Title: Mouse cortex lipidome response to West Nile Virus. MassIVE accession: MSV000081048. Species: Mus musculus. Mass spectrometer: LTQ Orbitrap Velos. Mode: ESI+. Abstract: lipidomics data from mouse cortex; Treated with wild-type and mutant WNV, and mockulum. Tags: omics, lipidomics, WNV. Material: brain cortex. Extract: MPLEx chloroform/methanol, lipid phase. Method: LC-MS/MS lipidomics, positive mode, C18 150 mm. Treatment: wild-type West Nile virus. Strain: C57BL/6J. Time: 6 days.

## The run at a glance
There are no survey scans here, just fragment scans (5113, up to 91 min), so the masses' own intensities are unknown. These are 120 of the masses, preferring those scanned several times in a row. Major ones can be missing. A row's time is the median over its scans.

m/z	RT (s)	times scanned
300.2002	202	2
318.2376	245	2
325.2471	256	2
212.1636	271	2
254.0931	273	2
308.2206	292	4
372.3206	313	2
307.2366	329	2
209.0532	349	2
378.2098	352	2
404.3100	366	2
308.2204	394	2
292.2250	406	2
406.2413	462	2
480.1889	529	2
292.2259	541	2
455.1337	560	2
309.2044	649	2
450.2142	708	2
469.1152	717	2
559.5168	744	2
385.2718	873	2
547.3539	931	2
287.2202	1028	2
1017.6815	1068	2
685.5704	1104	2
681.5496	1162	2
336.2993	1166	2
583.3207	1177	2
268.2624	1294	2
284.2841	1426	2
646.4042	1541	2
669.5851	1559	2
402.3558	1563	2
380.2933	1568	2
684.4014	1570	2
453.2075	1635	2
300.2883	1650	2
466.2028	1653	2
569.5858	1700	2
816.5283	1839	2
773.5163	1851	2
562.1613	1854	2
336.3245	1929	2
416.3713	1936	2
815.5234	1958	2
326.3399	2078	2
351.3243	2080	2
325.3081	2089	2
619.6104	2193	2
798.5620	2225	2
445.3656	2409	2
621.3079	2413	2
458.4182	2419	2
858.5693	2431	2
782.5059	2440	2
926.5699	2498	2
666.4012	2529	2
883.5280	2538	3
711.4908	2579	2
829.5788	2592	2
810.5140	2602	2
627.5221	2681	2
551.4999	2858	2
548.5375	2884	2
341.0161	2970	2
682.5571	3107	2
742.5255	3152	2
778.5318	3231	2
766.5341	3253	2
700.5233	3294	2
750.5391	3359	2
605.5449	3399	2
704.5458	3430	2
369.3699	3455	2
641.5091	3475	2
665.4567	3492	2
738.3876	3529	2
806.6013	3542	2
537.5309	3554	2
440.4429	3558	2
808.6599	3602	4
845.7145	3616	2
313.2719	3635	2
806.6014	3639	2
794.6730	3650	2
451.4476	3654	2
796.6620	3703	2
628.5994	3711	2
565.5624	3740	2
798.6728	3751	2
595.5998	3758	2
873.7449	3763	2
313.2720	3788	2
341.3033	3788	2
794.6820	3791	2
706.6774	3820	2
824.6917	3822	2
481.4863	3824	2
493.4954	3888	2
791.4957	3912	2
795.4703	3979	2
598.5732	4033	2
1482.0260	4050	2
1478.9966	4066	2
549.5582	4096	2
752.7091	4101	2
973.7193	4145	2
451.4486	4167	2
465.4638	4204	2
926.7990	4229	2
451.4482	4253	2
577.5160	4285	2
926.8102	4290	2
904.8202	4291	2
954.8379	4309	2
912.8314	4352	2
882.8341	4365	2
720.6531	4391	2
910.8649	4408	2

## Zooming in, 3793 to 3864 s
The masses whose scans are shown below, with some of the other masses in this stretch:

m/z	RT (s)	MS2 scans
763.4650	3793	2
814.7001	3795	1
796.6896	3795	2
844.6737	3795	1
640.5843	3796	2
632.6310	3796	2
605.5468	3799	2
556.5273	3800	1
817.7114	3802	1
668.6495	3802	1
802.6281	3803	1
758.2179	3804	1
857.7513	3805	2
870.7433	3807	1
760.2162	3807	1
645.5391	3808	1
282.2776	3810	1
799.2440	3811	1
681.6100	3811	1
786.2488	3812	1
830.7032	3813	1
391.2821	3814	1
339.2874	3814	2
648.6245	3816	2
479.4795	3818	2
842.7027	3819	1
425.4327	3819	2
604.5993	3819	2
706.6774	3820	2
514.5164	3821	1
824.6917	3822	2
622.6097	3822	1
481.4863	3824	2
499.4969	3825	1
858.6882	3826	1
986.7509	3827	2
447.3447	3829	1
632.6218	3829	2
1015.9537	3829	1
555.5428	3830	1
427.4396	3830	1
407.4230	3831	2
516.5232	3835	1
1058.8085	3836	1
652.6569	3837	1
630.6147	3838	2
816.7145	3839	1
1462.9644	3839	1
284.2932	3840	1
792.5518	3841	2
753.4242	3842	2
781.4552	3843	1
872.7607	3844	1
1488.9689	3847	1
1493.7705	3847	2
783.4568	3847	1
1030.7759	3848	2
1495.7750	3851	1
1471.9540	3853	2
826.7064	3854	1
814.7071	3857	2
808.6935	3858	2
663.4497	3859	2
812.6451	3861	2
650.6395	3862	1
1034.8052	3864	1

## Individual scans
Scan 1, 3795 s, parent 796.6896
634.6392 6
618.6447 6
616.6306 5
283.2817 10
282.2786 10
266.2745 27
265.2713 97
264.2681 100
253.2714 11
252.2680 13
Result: Best ion formula, uncertain: C48H92NO7+. What was isolated is the M+2 isotope of that ion.

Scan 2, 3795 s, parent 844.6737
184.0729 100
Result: C48H95NO8P+; most likely C48H94NO8P as [M+H]+. No structure assigned. Estimated probability 0.94. Likely class: Glycerophospholipids.
Peak formulas, by exact mass:
184.0729 = C5H15NO4P+

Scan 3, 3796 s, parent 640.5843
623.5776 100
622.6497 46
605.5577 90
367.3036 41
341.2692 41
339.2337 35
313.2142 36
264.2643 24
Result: Best ion formula, uncertain: C39H78NO5+. Much of the strong signal is not assigned to this ion.

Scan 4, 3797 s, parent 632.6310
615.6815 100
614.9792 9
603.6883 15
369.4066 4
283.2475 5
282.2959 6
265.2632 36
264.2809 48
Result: The ion is C42H82NO2+. This scan alone may not settle the call. Much of the strong signal is not assigned to this ion.

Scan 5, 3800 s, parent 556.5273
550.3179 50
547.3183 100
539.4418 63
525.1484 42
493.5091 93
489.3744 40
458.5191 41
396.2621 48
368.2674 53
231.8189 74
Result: Best ion formula, uncertain: C34H70NO4+. This scan alone may not settle the call. Much of the strong signal is not assigned to this ion.

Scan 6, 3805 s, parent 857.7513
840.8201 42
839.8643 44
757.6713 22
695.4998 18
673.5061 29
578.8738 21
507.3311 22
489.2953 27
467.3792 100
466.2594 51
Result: Best ion formula, uncertain: C50H101N2O8+. This scan alone may not settle the call.

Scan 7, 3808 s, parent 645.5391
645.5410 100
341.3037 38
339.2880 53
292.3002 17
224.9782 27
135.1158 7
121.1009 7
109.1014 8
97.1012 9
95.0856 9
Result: C39H74NaO5+; most likely C39H74O5 as [M+Na]+. No structure assigned. Estimated probability 0.93.
Peak formulas, by exact mass:
645.5410 = C39H74NaO5+ precursor
341.3037 = C21H41O3+
339.2880 = C21H39O3+
135.1158 = C10H15+
121.1009 = C9H13+
109.1014 = C8H13+
97.1012 = C7H13+
95.0856 = C7H11+

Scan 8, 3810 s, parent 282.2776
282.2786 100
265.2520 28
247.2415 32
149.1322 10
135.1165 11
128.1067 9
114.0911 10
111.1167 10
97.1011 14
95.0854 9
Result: Tentatively the lipid FA 18:1 amide (C18H35NO, [M+H]+). Estimated probability 0.53.
Peak formulas, by exact mass:
282.2786 = C18H36NO+ precursor
265.2520 = C18H33O+ (NH3 lost)
247.2415 = C18H31+ (H2O + NH3 lost)
149.1322 = C11H17+
135.1165 = C10H15+
128.1067 = C7H14NO+
114.0911 = C6H12NO+
111.1167 = C8H15+
97.1011 = C7H13+
95.0854 = C7H11+

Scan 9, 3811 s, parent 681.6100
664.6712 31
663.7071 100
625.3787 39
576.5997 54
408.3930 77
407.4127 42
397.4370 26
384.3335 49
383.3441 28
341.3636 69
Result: Best ion formula, uncertain: C41H81N2O5+. This scan alone may not settle the call.

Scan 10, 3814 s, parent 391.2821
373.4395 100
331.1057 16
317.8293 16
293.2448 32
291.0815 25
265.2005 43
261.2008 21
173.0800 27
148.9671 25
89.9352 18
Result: The ion is C24H39O4+. This scan alone may not settle the call. Much of the strong signal is not assigned to this ion.

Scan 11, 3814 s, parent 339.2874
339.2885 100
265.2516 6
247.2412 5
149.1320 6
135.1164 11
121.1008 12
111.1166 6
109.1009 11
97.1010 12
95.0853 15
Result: C21H39O3+; most likely C21H40O4 as [M+H-H2O]+. No structure assigned. Estimated probability 0.84.
Peak formulas, by exact mass:
339.2885 = C21H39O3+ precursor
265.2516 = C18H33O+ (C3H6O2 lost)
247.2412 = C18H31+ (C3H8O3 lost)
149.1320 = C11H17+
135.1164 = C10H15+
121.1008 = C9H13+
111.1166 = C8H15+
109.1009 = C8H13+
97.1010 = C7H13+
95.0853 = C7H11+

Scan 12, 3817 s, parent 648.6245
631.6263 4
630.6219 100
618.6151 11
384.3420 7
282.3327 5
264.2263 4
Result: The ion is C42H82NO3+. This scan alone may not settle the call.

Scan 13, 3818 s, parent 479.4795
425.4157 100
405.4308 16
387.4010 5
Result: Best ion formula, uncertain: C32H63O2+. This scan alone may not settle the call. Much of the strong signal is not assigned to this ion.

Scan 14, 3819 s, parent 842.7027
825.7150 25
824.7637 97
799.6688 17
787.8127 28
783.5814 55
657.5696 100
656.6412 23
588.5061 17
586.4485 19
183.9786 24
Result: Best ion formula, uncertain: C49H96NO9+. Another ion of the same compound would help confirm this.

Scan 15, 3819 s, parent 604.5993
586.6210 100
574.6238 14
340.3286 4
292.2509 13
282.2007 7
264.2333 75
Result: Best ion formula, uncertain: C40H78NO2+. This scan alone may not settle the call. Much of the strong signal is not assigned to this ion.

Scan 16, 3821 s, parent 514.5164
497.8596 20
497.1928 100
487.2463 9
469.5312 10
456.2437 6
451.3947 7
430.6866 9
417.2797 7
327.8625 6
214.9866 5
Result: Best ion formula, uncertain: C32H68NO3+. This scan alone may not settle the call. Much of the strong signal is not assigned to this ion.

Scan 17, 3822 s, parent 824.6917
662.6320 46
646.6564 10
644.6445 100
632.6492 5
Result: The ion is C49H94NO8+. This scan alone may not settle the call. Estimated probability 0.98.
Peak formulas, by exact mass:
662.6320 = C47H82O+•

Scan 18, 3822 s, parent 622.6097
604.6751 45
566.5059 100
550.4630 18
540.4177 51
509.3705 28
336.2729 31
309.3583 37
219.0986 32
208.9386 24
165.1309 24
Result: Best ion formula, uncertain: C40H80NO3+. This scan alone may not settle the call.

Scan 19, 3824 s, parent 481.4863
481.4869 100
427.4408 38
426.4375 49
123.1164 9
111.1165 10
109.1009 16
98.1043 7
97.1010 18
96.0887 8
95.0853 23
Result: Fragments with one fitting formula: 123.1164 C9H15+, 111.1165 C8H15+, 109.1009 C8H13+, 97.1010 C7H13+, 95.0853 C7H11+.

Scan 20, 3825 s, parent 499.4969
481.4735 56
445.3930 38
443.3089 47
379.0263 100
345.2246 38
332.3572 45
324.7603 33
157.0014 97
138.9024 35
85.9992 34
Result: Best ion formula, uncertain: C32H65O3+. What was isolated is the M+2 isotope of that ion.

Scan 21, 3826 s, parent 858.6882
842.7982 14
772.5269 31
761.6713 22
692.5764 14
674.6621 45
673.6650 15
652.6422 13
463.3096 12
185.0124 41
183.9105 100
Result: Best ion formula, uncertain: C49H97NO8P+. This scan alone may not settle the call.

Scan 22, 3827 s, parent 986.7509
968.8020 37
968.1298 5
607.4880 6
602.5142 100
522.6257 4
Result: Best ion formula, uncertain: C59H105NO8P+. This scan alone may not settle the call. Estimated probability 0.70.
Peak formulas, by exact mass:
602.5142 = C38H68NO4+

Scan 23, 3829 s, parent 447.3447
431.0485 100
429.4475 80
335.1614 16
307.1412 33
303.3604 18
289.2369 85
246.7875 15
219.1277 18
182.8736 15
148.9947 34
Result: Best ion formula, uncertain: C28H47O4+. Much of the strong signal is not assigned to this ion.

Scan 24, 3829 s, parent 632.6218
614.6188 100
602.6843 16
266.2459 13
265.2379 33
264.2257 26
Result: Best ion formula, uncertain: C42H80NO2+. What was isolated is the M+2 isotope of that ion.

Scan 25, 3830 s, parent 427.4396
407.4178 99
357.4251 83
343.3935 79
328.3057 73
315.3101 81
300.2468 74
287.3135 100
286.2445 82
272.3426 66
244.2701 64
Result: Unassigned.

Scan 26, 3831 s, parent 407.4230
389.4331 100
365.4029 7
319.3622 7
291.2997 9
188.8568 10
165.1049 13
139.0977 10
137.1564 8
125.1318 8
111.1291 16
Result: The ion is C28H55O+. This scan alone may not settle the call. Much of the strong signal is not assigned to this ion.

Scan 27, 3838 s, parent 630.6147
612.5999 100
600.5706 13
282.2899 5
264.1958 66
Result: The ion is C42H80NO2+. This scan alone may not settle the call.

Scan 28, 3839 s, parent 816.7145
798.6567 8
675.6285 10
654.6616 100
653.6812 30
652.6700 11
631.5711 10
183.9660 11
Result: Best ion formula, uncertain: C48H96NO8+. What was isolated is the M+2 isotope of that ion.

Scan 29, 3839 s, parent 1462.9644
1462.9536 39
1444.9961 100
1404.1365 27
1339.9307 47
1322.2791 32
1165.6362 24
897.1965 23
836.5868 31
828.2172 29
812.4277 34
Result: Best ion formula, uncertain: C81H142NO17P2+. Much of the strong signal is not assigned to this ion.

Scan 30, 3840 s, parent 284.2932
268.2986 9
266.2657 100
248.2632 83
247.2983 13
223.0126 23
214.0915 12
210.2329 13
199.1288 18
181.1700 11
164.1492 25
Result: Best ion formula, uncertain: C18H38NO+. Much of the strong signal is not assigned to this ion.

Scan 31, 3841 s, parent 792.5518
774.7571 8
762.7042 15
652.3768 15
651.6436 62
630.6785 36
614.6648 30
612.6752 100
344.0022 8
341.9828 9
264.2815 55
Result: The ion is C45H79NO8P+. This scan alone may not settle the call. Much of the strong signal is not assigned to this ion.

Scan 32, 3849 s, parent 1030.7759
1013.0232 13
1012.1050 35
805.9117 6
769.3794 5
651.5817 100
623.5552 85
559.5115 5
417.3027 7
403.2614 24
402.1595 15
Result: Best ion formula, uncertain: C61H109NO9P+. This scan alone may not settle the call. Estimated probability 0.70.
Ranked candidates for C61H108NO9P [M+H]+:
CCC=CCC=CCC=CCCCCCCCCCC(=O)OCC(COP(=O)(O)OCCNC(=O)CCCCCCCCCCCCCCC)OC(=O)CCCCCCCCCC=CCC=CCC=CCC 6%
CCC=CCC=CCC=CCC=CCC=CCC=CCCCCCCCCCCCCCCCCC(=O)OCC(COP(=O)(O)OCCNC(=O)CCCCCCCCCCCCCCC)OC(=O)CCC 3%
CCC=CCC=CCC=CCCCCCCCCCC(=O)OC(COC(=O)CCCCCCC=CCC=CCC=CCCCCC)COP(=O)(O)OCCNC(=O)CCCCCCCCCCCCCCC 3%
none of these 88%
Peak formulas, by exact mass:
651.5817 = C41H80O3P+

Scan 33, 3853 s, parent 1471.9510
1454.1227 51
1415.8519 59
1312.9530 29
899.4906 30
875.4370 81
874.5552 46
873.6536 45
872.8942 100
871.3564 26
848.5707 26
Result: Best ion formula, uncertain: C81H142NaO17P2+. This scan alone may not settle the call. Much of the strong signal is not assigned to this ion.

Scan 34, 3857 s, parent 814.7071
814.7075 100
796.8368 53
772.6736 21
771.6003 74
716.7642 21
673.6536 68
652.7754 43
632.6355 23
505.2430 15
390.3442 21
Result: Best ion formula, uncertain: C48H96NO8+. This scan alone may not settle the call. Much of the strong signal is not assigned to this ion.

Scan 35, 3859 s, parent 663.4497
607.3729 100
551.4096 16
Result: The ion is C42H64O4P+. This scan alone may not settle the call.

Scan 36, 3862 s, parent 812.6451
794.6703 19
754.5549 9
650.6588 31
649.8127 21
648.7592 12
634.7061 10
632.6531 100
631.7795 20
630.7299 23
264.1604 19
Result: The ion is C47H91NO7P+. This scan alone may not settle the call.

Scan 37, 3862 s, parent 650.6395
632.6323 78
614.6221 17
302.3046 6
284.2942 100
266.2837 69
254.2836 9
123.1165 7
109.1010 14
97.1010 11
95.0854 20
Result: The ion is C42H84NO3+. Estimated probability 1.00. Likely class: Sphingolipids.
Peak formulas, by exact mass:
632.6323 = C42H82NO2+ (H2O lost)
614.6221 = C42H80NO+ (2 H2O lost)
302.3046 = C18H40NO2+
284.2942 = C18H38NO+
266.2837 = C18H36N+
254.2836 = C17H36N+
123.1165 = C9H15+
109.1010 = C8H13+
97.1010 = C7H13+
95.0854 = C7H11+

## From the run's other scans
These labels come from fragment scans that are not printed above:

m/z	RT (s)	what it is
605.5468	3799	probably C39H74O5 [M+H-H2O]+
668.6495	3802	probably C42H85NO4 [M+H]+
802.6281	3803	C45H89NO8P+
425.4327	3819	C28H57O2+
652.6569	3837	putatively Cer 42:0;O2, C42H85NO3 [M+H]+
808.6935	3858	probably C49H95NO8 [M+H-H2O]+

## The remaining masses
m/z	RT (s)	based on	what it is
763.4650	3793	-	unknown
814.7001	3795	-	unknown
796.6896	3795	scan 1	perhaps an isotope peak of C48H92NO7+
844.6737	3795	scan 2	probably C48H94NO8P [M+H]+
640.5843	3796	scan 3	tentatively C39H78NO5+ (the spectrum may be mixed)
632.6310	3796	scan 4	probably C42H82NO2+ (the spectrum may be mixed)
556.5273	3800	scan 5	tentatively C34H70NO4+ (the spectrum may be mixed)
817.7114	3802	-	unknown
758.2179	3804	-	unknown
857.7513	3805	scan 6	tentatively C50H101N2O8+
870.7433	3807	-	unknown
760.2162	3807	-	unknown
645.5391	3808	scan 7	probably C39H74O5 [M+Na]+
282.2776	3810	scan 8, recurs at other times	tentatively FA 18:1 amide, C18H35NO [M+H]+, usually a lab contaminant (perhaps background, or a peak's tail)
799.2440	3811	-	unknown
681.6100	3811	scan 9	tentatively C41H81N2O5+
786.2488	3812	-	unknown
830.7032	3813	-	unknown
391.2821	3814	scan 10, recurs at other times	probably C24H39O4+ (the spectrum may be mixed) (perhaps background, or a peak's tail)
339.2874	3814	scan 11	probably C21H40O4 [M+H-H2O]+
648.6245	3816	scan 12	probably C42H82NO3+
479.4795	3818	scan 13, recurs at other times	tentatively C32H63O2+ (the spectrum may be mixed) (perhaps background, or a peak's tail)
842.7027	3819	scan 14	tentatively C49H96NO9+
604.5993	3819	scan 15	tentatively C40H78NO2+ (the spectrum may be mixed)
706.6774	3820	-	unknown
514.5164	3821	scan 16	tentatively C32H68NO3+ (the spectrum may be mixed)
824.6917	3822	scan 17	probably C49H94NO8+
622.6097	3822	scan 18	tentatively C40H80NO3+
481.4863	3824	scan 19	unknown
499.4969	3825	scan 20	perhaps an isotope peak of C32H65O3+
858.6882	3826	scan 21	tentatively C49H97NO8P+
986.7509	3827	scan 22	tentatively C59H105NO8P+
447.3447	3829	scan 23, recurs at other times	tentatively C28H47O4+ (the spectrum may be mixed) (perhaps background, or a peak's tail)
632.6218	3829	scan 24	perhaps an isotope peak of C42H80NO2+
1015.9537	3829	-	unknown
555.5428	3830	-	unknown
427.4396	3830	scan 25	unknown
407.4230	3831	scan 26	probably C28H55O+ (the spectrum may be mixed)
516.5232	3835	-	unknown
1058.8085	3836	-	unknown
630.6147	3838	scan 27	probably C42H80NO2+
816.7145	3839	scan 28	perhaps an isotope peak of C48H96NO8+
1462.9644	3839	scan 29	tentatively C81H142NO17P2+ (the spectrum may be mixed)
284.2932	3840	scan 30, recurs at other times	tentatively C18H38NO+ (the spectrum may be mixed) (perhaps background, or a peak's tail)
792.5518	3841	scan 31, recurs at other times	probably C45H79NO8P+ (the spectrum may be mixed) (perhaps background, or a peak's tail)
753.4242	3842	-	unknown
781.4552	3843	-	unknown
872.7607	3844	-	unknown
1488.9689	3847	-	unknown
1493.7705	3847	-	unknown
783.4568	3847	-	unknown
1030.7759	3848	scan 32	tentatively C61H109NO9P+
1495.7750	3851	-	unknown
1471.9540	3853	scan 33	tentatively C81H142NaO17P2+ (the spectrum may be mixed)
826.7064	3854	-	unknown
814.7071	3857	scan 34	tentatively C48H96NO8+ (the spectrum may be mixed)
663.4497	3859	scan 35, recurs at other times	probably C42H64O4P+ (perhaps background, or a peak's tail)
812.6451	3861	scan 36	probably C47H91NO7P+
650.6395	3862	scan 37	C42H84NO3+
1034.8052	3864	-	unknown